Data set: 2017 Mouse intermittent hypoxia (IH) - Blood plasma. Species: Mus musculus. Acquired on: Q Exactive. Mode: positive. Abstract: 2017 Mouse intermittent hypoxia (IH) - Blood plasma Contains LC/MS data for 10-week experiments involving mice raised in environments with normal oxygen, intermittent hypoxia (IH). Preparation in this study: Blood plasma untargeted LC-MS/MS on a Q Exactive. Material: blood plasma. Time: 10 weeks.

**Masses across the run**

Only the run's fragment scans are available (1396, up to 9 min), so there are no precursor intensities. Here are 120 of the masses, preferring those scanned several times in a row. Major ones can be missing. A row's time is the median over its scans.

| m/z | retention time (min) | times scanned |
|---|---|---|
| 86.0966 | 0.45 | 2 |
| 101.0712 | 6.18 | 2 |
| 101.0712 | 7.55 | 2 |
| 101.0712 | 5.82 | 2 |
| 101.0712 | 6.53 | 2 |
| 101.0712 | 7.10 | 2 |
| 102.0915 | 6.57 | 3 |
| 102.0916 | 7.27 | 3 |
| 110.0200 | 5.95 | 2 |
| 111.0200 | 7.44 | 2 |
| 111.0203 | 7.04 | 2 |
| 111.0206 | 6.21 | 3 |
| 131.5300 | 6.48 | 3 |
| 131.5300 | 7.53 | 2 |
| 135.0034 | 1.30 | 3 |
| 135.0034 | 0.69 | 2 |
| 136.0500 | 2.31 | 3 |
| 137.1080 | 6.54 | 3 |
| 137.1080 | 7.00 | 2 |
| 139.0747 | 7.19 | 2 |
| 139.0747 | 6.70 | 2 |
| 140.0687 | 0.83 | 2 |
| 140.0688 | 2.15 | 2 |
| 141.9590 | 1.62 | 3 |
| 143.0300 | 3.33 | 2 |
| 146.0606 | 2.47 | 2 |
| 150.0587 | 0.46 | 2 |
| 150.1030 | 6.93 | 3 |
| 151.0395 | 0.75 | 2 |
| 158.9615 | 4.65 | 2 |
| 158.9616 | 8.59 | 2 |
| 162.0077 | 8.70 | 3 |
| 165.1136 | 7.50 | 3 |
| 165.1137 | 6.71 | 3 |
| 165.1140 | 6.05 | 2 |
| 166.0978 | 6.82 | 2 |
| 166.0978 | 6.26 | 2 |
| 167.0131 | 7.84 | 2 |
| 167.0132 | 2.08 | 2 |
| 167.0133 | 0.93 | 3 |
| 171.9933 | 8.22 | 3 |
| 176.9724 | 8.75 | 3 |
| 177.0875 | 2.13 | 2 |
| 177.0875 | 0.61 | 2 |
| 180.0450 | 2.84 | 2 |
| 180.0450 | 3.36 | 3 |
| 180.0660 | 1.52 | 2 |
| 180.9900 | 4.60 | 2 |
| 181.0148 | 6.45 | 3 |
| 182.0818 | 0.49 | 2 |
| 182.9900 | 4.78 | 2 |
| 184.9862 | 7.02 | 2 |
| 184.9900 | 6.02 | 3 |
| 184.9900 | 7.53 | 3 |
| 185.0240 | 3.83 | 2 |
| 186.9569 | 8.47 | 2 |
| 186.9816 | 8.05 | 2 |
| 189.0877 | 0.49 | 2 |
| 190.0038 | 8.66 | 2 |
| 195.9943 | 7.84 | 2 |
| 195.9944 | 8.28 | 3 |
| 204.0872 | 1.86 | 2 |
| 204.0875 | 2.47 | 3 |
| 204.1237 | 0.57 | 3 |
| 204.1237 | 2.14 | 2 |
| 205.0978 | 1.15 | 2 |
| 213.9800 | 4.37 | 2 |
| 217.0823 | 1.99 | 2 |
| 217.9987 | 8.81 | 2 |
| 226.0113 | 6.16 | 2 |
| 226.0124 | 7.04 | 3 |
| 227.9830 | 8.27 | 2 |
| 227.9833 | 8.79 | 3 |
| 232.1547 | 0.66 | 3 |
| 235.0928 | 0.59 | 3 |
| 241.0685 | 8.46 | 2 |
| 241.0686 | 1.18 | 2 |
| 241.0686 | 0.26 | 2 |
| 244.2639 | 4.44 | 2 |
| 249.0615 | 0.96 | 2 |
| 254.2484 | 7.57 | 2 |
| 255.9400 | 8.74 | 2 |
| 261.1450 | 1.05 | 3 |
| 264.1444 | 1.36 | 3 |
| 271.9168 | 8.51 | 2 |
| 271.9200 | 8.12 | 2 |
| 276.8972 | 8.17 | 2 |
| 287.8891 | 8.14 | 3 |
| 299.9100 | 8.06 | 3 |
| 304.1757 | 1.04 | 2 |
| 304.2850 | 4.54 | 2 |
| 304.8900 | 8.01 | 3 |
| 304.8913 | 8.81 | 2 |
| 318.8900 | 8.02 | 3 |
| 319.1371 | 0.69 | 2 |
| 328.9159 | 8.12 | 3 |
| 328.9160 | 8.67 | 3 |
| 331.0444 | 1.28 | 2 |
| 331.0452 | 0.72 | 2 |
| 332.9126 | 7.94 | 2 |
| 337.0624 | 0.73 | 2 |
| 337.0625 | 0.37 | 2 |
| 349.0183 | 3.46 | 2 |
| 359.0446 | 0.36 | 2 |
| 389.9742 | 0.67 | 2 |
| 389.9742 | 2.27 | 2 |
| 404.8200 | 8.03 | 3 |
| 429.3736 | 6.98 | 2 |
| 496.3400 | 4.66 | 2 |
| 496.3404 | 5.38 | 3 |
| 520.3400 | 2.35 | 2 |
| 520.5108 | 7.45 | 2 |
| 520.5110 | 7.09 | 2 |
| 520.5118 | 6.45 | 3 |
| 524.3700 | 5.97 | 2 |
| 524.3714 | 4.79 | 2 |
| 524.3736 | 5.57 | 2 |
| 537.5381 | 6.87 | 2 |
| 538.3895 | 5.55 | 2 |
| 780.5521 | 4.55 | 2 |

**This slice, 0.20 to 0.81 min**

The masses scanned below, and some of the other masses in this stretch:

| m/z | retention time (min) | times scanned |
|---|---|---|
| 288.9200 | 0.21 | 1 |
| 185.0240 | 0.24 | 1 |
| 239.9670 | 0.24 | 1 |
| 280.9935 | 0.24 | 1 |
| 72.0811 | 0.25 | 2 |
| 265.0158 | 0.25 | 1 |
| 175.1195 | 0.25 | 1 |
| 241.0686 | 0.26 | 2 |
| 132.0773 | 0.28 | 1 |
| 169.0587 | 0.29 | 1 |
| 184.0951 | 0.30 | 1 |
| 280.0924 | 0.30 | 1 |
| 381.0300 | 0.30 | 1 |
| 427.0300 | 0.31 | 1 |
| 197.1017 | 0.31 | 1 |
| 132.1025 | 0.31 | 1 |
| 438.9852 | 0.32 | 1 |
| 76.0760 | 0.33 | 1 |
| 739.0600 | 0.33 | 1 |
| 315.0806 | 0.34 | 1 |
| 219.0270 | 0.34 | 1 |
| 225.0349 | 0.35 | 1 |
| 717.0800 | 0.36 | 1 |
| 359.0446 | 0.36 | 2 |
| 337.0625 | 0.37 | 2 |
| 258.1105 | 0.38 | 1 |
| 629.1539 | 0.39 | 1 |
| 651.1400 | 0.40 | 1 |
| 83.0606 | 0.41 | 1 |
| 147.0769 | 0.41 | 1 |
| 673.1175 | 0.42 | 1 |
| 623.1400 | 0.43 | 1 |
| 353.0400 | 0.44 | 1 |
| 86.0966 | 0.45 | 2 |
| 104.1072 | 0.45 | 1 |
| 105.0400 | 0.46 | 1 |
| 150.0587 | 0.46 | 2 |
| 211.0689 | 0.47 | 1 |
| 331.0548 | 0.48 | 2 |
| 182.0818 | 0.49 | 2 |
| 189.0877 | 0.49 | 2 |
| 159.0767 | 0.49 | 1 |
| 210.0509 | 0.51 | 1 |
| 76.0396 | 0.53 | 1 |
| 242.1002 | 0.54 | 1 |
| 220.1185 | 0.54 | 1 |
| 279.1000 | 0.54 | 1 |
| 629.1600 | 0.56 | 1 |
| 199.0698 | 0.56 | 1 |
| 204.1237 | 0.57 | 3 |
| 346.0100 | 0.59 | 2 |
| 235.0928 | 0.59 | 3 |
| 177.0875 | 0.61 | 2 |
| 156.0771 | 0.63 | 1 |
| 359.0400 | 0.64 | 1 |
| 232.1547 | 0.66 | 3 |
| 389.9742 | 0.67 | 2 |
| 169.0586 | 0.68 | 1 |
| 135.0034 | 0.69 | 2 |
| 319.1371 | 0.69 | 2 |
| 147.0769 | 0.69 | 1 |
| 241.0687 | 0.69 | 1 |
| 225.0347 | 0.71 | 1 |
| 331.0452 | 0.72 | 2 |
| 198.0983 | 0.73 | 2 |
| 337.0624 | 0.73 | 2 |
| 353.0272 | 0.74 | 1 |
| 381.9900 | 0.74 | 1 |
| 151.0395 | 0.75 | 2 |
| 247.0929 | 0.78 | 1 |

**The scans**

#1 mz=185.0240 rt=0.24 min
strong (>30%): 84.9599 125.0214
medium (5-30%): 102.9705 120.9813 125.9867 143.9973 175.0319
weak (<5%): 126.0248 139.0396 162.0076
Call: Probably not a sample metabolite as such: calcium adduct ion, CaC5H9N2O3+. A better scan would help confirm this.

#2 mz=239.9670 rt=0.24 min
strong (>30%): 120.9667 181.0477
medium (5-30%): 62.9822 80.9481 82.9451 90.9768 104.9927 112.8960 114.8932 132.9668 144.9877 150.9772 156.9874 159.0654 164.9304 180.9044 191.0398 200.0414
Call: Likely inorganic or metal-containing ion.

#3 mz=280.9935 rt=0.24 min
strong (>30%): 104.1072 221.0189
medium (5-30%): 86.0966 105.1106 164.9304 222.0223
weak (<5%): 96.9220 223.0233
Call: Unassigned.

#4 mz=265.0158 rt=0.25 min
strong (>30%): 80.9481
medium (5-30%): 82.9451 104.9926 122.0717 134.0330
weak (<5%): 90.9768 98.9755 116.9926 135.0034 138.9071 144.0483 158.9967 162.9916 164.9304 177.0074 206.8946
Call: Likely inorganic or metal-containing ion.

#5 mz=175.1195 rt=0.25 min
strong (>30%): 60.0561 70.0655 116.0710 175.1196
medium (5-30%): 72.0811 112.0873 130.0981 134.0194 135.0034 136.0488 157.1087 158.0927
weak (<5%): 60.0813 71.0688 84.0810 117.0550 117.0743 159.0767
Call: Putatively Arginine (C6H14N4O2, [M+H]+): N=C(N)NCCCC(N)C(=O)O. Belongs to Organic acids and derivatives > Carboxylic acids and derivatives.
Peak assignments:
  70.0655 C4H8N+
  72.0811 C4H10N+
  112.0873 C5H10N3+
  116.0710 C5H10NO2+ (piece *CCCC(N)C(=O)O)
  130.0981 C5H12N3O+
  157.1087 C6H13N4O+
  158.0927 C6H12N3O2+
  175.1196 precursor

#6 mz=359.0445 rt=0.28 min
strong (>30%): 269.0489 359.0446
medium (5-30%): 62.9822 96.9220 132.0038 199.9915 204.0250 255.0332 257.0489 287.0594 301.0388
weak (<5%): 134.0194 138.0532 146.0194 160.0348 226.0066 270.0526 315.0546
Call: Tentative formulas, best first: C15H11N4O5S+ 0.33.

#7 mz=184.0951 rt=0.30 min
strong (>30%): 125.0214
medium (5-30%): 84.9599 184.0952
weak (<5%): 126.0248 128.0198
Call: Ion C7H15NNaO3+, likely [M+Na]+ of C7H15NO3; structure open. This ion alone may not settle the call.
Peak assignments:
  125.0214 C4H6NaO3+
  184.0952 precursor

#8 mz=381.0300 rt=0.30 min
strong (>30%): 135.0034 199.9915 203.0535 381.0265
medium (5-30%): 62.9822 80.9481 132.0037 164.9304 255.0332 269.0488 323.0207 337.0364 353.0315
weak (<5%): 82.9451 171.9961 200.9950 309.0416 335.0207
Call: Tentative formulas, best first: C11H8F3N4O8+ 0.22.

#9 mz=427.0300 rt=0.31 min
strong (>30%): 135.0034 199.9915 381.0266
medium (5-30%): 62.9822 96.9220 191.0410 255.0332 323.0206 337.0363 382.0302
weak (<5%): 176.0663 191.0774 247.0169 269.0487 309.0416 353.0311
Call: Tentative formulas, best first: C12H15N2O13S+ 0.25.

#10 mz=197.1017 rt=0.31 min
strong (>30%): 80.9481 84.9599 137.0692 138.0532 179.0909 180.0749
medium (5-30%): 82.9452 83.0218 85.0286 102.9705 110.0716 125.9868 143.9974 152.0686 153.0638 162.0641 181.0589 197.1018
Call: Elutes with scan 5, and the two masses fit one molecule, C6H14N4O2, as [M+H]+ there and [M+Na]+ here. That would make the ion C6H14N4NaO2+.
Ranked candidates for C6H14N4O2 [M+Na]+:
  Arginine, NC(N)=NCCCC(N)C(=O)O, p=0.31
  something else, p=0.69
Peak assignments:
  85.0286 C4H5O2+
  110.0716 C5H8N3+
  137.0692 C5H10N2NaO+
  138.0532 C5H9NNaO2+
  153.0638 C5H10N2NaO2+
  179.0909 C6H12N4NaO+
  180.0749 C6H11N3NaO2+
  197.1018 precursor

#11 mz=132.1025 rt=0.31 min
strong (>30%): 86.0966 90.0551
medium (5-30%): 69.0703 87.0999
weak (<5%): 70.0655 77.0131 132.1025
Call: Tentatively Leucine, CC(C)CC(N)C(=O)O or a related isomer (C6H13NO2, [M+H]+). Class: Carboxylic acids and derivatives.
Peak assignments:
  69.0703 C5H9+
  70.0655 C4H8N+
  86.0966 C5H12N+
  90.0551 C3H8NO2+
  132.1025 precursor

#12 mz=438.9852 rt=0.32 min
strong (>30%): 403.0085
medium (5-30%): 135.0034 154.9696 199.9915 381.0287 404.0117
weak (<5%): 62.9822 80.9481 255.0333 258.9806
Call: Losses from the precursor: HCl to 403.0085. Tentative formulas, best first: C16H13ClNaO9S+ 0.24.

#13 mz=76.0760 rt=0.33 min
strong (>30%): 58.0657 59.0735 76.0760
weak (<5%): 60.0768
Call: [M+H]+ of C3H9NO, probably Trimethylamine N-oxide, C[N+](C)(C)[O-].
Ranked candidates for C3H9NO [M+H]+:
  Trimethylamine N-oxide, C[N+](C)(C)[O-], p=0.79
  something else, p=0.21
Peak assignments:
  58.0657 C3H8N+
  76.0760 precursor

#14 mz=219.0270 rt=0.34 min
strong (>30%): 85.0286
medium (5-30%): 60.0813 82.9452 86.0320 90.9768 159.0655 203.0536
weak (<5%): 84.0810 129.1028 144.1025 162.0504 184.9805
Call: By mass alone: 85.0286 C4H5O2+. Commonly read as 85.0286 (the acylcarnitine marker), though other structures fit.

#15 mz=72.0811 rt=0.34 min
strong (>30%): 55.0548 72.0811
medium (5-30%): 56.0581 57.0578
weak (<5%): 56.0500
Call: Composition C4H10N+; not identified further. May be an in-source fragment.
Peak assignments:
  55.0548 C4H7+
  56.0500 C3H6N+
  72.0811 precursor

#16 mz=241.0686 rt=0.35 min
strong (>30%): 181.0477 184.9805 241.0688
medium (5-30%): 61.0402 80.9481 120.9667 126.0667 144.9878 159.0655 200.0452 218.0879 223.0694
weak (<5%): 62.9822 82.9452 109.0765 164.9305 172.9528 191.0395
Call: Tentative composition C9H14NaO6+. Some main peaks are unassigned, so the spectrum may be mixed.

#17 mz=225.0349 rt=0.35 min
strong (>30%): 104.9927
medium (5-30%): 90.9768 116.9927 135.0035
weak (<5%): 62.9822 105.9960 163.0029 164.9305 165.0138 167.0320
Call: Tentative formulas, best first: C5H9N2O8+ 0.17; C7H14O4PS+ 0.08.

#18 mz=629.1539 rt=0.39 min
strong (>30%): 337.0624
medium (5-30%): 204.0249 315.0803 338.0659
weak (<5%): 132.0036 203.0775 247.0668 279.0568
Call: No annotation.

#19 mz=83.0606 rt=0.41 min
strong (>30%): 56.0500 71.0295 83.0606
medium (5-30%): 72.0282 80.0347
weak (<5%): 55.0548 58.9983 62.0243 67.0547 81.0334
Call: Ion C4H7N2+, likely [M+H]+ of C4H6N2; structure open.

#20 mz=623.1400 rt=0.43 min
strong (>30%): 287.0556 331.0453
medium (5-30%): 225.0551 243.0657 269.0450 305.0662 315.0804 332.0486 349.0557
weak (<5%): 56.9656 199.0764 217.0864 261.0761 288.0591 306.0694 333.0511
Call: Tentative formulas, best first: C31H27O14+ 0.71. If right, neutral C31H26O14, [M+H]+. Under C31H27O14+: assigned product ions: 349.0557 C16H13O9+, 331.0453 C16H11O8+, 305.0662 C15H13O7+, 287.0556 C15H11O6+, 269.0450 C15H9O5+, 261.0761 C14H13O5+, 243.0657 C14H11O4+, 225.0551 C14H9O3+, 199.0764 C13H11O2+.

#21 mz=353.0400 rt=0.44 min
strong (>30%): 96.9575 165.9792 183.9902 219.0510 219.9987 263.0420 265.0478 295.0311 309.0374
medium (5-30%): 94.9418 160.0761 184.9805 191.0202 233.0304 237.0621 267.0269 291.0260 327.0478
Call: Probably not a sample metabolite as such: calcium adduct ion, CaC11H16NO8Na+.

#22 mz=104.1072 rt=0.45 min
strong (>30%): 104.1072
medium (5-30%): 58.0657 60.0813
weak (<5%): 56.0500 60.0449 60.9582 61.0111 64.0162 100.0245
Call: Tentatively Choline, C[N+](C)(C)CCO or a related isomer (C5H14NO, [M]+). Class: Organonitrogen compounds.
Ranked candidates for C5H14NO [M]+:
  Choline, C[N+](C)(C)CCO, p=0.46
  something else, p=0.54
Peak assignments:
  56.0500 C3H6N+
  58.0657 C3H8N+
  60.0449 C2H6NO+
  60.0813 C3H10N+
  104.1072 precursor

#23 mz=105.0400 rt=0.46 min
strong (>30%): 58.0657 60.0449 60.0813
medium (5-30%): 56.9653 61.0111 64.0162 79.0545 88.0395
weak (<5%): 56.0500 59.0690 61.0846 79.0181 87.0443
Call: Unknown.

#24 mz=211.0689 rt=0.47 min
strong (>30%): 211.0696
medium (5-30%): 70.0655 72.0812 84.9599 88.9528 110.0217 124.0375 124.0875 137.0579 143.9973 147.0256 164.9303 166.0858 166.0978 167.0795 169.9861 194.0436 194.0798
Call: Tentative composition C7H12N2NaO4+. A better scan would help confirm this.

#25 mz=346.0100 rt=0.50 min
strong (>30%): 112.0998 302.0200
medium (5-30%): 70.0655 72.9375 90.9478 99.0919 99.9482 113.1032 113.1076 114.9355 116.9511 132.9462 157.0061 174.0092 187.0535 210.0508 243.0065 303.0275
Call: Probably not a sample metabolite as such: iron adduct ion, FeC10H14N2O8+.

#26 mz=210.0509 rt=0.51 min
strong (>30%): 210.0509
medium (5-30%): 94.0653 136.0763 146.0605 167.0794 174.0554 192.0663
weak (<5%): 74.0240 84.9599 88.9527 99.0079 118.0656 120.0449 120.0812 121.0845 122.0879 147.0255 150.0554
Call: By mass alone: 99.0079 C4H3O3+, 74.0240 C2H4NO2+.

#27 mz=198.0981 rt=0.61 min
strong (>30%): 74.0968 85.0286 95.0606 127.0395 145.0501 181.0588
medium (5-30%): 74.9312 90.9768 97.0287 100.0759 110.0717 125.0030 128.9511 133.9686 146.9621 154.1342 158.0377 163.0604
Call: Tentative composition C6H16NO6+.
Peak assignments:
  74.0968 C4H12N+
  85.0286 C4H5O2+
  97.0287 C5H5O2+
  100.0759 C5H10NO+
  127.0395 C6H7O3+
  145.0501 C6H9O4+
  163.0604 C6H11O5+

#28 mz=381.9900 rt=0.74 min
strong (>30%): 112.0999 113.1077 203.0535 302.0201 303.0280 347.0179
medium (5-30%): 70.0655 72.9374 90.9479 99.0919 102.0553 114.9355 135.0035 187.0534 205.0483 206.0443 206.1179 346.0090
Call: By mass alone: 113.1077 C6H13N2+, 102.0553 C4H8NO2+, 99.0919 C5H11N2+, 70.0655 C4H8N+. Commonly read as 70.0655 (proline immonium), though other structures fit.

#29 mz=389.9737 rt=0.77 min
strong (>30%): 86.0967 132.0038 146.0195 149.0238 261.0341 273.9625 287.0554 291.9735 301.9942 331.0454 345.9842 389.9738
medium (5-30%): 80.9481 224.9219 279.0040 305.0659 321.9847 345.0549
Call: Losses from the precursor: CO2 to 345.9842. By mass alone: 86.0967 C5H12N+. Commonly read as 86.0967 (leucine or isoleucine immonium), though other structures fit.

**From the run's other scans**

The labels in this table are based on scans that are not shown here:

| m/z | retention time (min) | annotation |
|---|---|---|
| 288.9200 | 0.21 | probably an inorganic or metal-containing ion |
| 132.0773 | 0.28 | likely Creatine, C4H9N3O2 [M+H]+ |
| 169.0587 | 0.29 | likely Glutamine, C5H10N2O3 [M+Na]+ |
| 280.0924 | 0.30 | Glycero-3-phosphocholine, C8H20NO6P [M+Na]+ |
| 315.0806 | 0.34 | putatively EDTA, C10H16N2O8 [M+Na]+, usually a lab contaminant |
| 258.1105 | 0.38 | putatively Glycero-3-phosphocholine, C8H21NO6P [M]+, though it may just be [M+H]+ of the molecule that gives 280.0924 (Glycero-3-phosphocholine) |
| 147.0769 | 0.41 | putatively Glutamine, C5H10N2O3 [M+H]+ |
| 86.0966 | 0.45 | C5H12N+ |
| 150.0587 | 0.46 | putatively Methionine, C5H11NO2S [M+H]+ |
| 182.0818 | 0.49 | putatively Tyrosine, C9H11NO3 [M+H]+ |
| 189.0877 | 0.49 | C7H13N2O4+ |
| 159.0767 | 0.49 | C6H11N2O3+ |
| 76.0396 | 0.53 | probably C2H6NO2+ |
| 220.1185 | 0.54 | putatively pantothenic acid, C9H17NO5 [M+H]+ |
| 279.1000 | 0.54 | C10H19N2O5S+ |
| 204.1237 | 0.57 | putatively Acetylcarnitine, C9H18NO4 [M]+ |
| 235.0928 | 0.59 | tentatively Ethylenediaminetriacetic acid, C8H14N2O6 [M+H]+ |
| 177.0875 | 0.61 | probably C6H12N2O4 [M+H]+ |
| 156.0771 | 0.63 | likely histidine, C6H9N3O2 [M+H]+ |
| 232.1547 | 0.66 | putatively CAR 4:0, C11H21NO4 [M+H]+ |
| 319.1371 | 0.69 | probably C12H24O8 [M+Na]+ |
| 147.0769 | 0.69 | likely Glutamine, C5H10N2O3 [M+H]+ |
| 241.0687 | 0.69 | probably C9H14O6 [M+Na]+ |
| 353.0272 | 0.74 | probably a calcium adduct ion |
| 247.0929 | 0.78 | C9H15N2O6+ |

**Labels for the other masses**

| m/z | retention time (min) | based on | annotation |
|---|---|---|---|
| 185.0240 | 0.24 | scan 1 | probably a calcium adduct ion |
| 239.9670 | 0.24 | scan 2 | probably an inorganic or metal-containing ion |
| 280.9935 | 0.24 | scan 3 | unlabelled |
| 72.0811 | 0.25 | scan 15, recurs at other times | C4H10N+ (perhaps background, or a peak's tail) |
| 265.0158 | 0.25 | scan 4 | probably an inorganic or metal-containing ion |
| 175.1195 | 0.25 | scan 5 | putatively Arginine, C6H14N4O2 [M+H]+ |
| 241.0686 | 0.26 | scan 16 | tentatively C9H14NaO6+ (the spectrum may be mixed) |
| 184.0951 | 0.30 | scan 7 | probably C7H15NO3 [M+Na]+ |
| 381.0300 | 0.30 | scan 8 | unlabelled |
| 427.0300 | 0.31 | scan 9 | unlabelled |
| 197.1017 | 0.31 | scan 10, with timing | probably [M+Na]+ of the molecule that gives 175.1195 (putatively Arginine) |
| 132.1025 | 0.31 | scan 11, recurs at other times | tentatively Leucine or an isomer, C6H13NO2 [M+H]+ (perhaps background, or a peak's tail) |
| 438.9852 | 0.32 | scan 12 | unlabelled |
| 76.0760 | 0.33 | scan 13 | likely Trimethylamine N-oxide, C3H9NO [M+H]+ |
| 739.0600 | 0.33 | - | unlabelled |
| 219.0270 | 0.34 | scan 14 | unlabelled |
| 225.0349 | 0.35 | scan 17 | unlabelled |
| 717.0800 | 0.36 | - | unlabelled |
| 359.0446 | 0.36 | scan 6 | unlabelled |
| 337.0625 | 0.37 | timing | probably [M+2Na-H]+ of the molecule that gives 315.0806 (putatively EDTA), usually a lab contaminant |
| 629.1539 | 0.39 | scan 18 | unlabelled |
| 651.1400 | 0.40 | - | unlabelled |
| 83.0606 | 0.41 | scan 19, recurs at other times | probably C4H6N2 [M+H]+ (perhaps background, or a peak's tail) |
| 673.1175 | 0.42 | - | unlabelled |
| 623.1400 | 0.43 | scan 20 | unlabelled |
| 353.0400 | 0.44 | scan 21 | probably a calcium adduct ion |
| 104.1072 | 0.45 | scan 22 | tentatively Choline or an isomer, C5H14NO [M]+ |
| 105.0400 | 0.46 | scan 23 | unlabelled |
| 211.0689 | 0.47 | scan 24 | tentatively C7H12N2NaO4+ |
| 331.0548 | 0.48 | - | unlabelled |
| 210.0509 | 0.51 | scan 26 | unlabelled |
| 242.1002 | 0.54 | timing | probably [M+Na]+ of the molecule that gives 220.1185 (putatively pantothenic acid) |
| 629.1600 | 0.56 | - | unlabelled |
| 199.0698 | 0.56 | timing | probably [M+Na]+ of the molecule that gives 177.0875 (C6H12N2O4) |
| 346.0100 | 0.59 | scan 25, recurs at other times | probably an iron adduct ion (perhaps background, or a peak's tail) |
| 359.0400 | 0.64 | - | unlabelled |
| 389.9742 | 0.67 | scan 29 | unlabelled |
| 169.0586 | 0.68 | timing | probably [M+Na]+ of the molecule that gives 147.0769 (likely Glutamine) |
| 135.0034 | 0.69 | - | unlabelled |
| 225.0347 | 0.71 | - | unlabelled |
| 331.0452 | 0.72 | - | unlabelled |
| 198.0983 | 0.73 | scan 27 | tentatively C6H16NO6+ |
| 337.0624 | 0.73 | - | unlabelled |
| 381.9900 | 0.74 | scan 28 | unlabelled |
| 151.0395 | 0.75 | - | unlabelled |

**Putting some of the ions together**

- At 0.25 min, 2 masses probably come from one molecule, putatively Arginine (C6H14N4O2): 175.1195 [M+H]+ and 197.1017 [M+Na]+.
- At 0.34 min, 2 masses probably come from one molecule, putatively EDTA (C10H16N2O8), usually a lab contaminant: 315.0806 [M+Na]+ and 337.0625 [M+2Na-H]+.
- At 0.54 min, 2 masses probably come from one molecule, putatively pantothenic acid (C9H17NO5): 220.1185 [M+H]+ and 242.1002 [M+Na]+.
- At 0.61 min, 2 masses probably come from one molecule, C6H12N2O4: 177.0875 [M+H]+ and 199.0698 [M+Na]+.
- At 0.69 min, 2 masses probably come from one molecule, likely Glutamine (C5H10N2O3): 147.0769 [M+H]+ and 169.0586 [M+Na]+.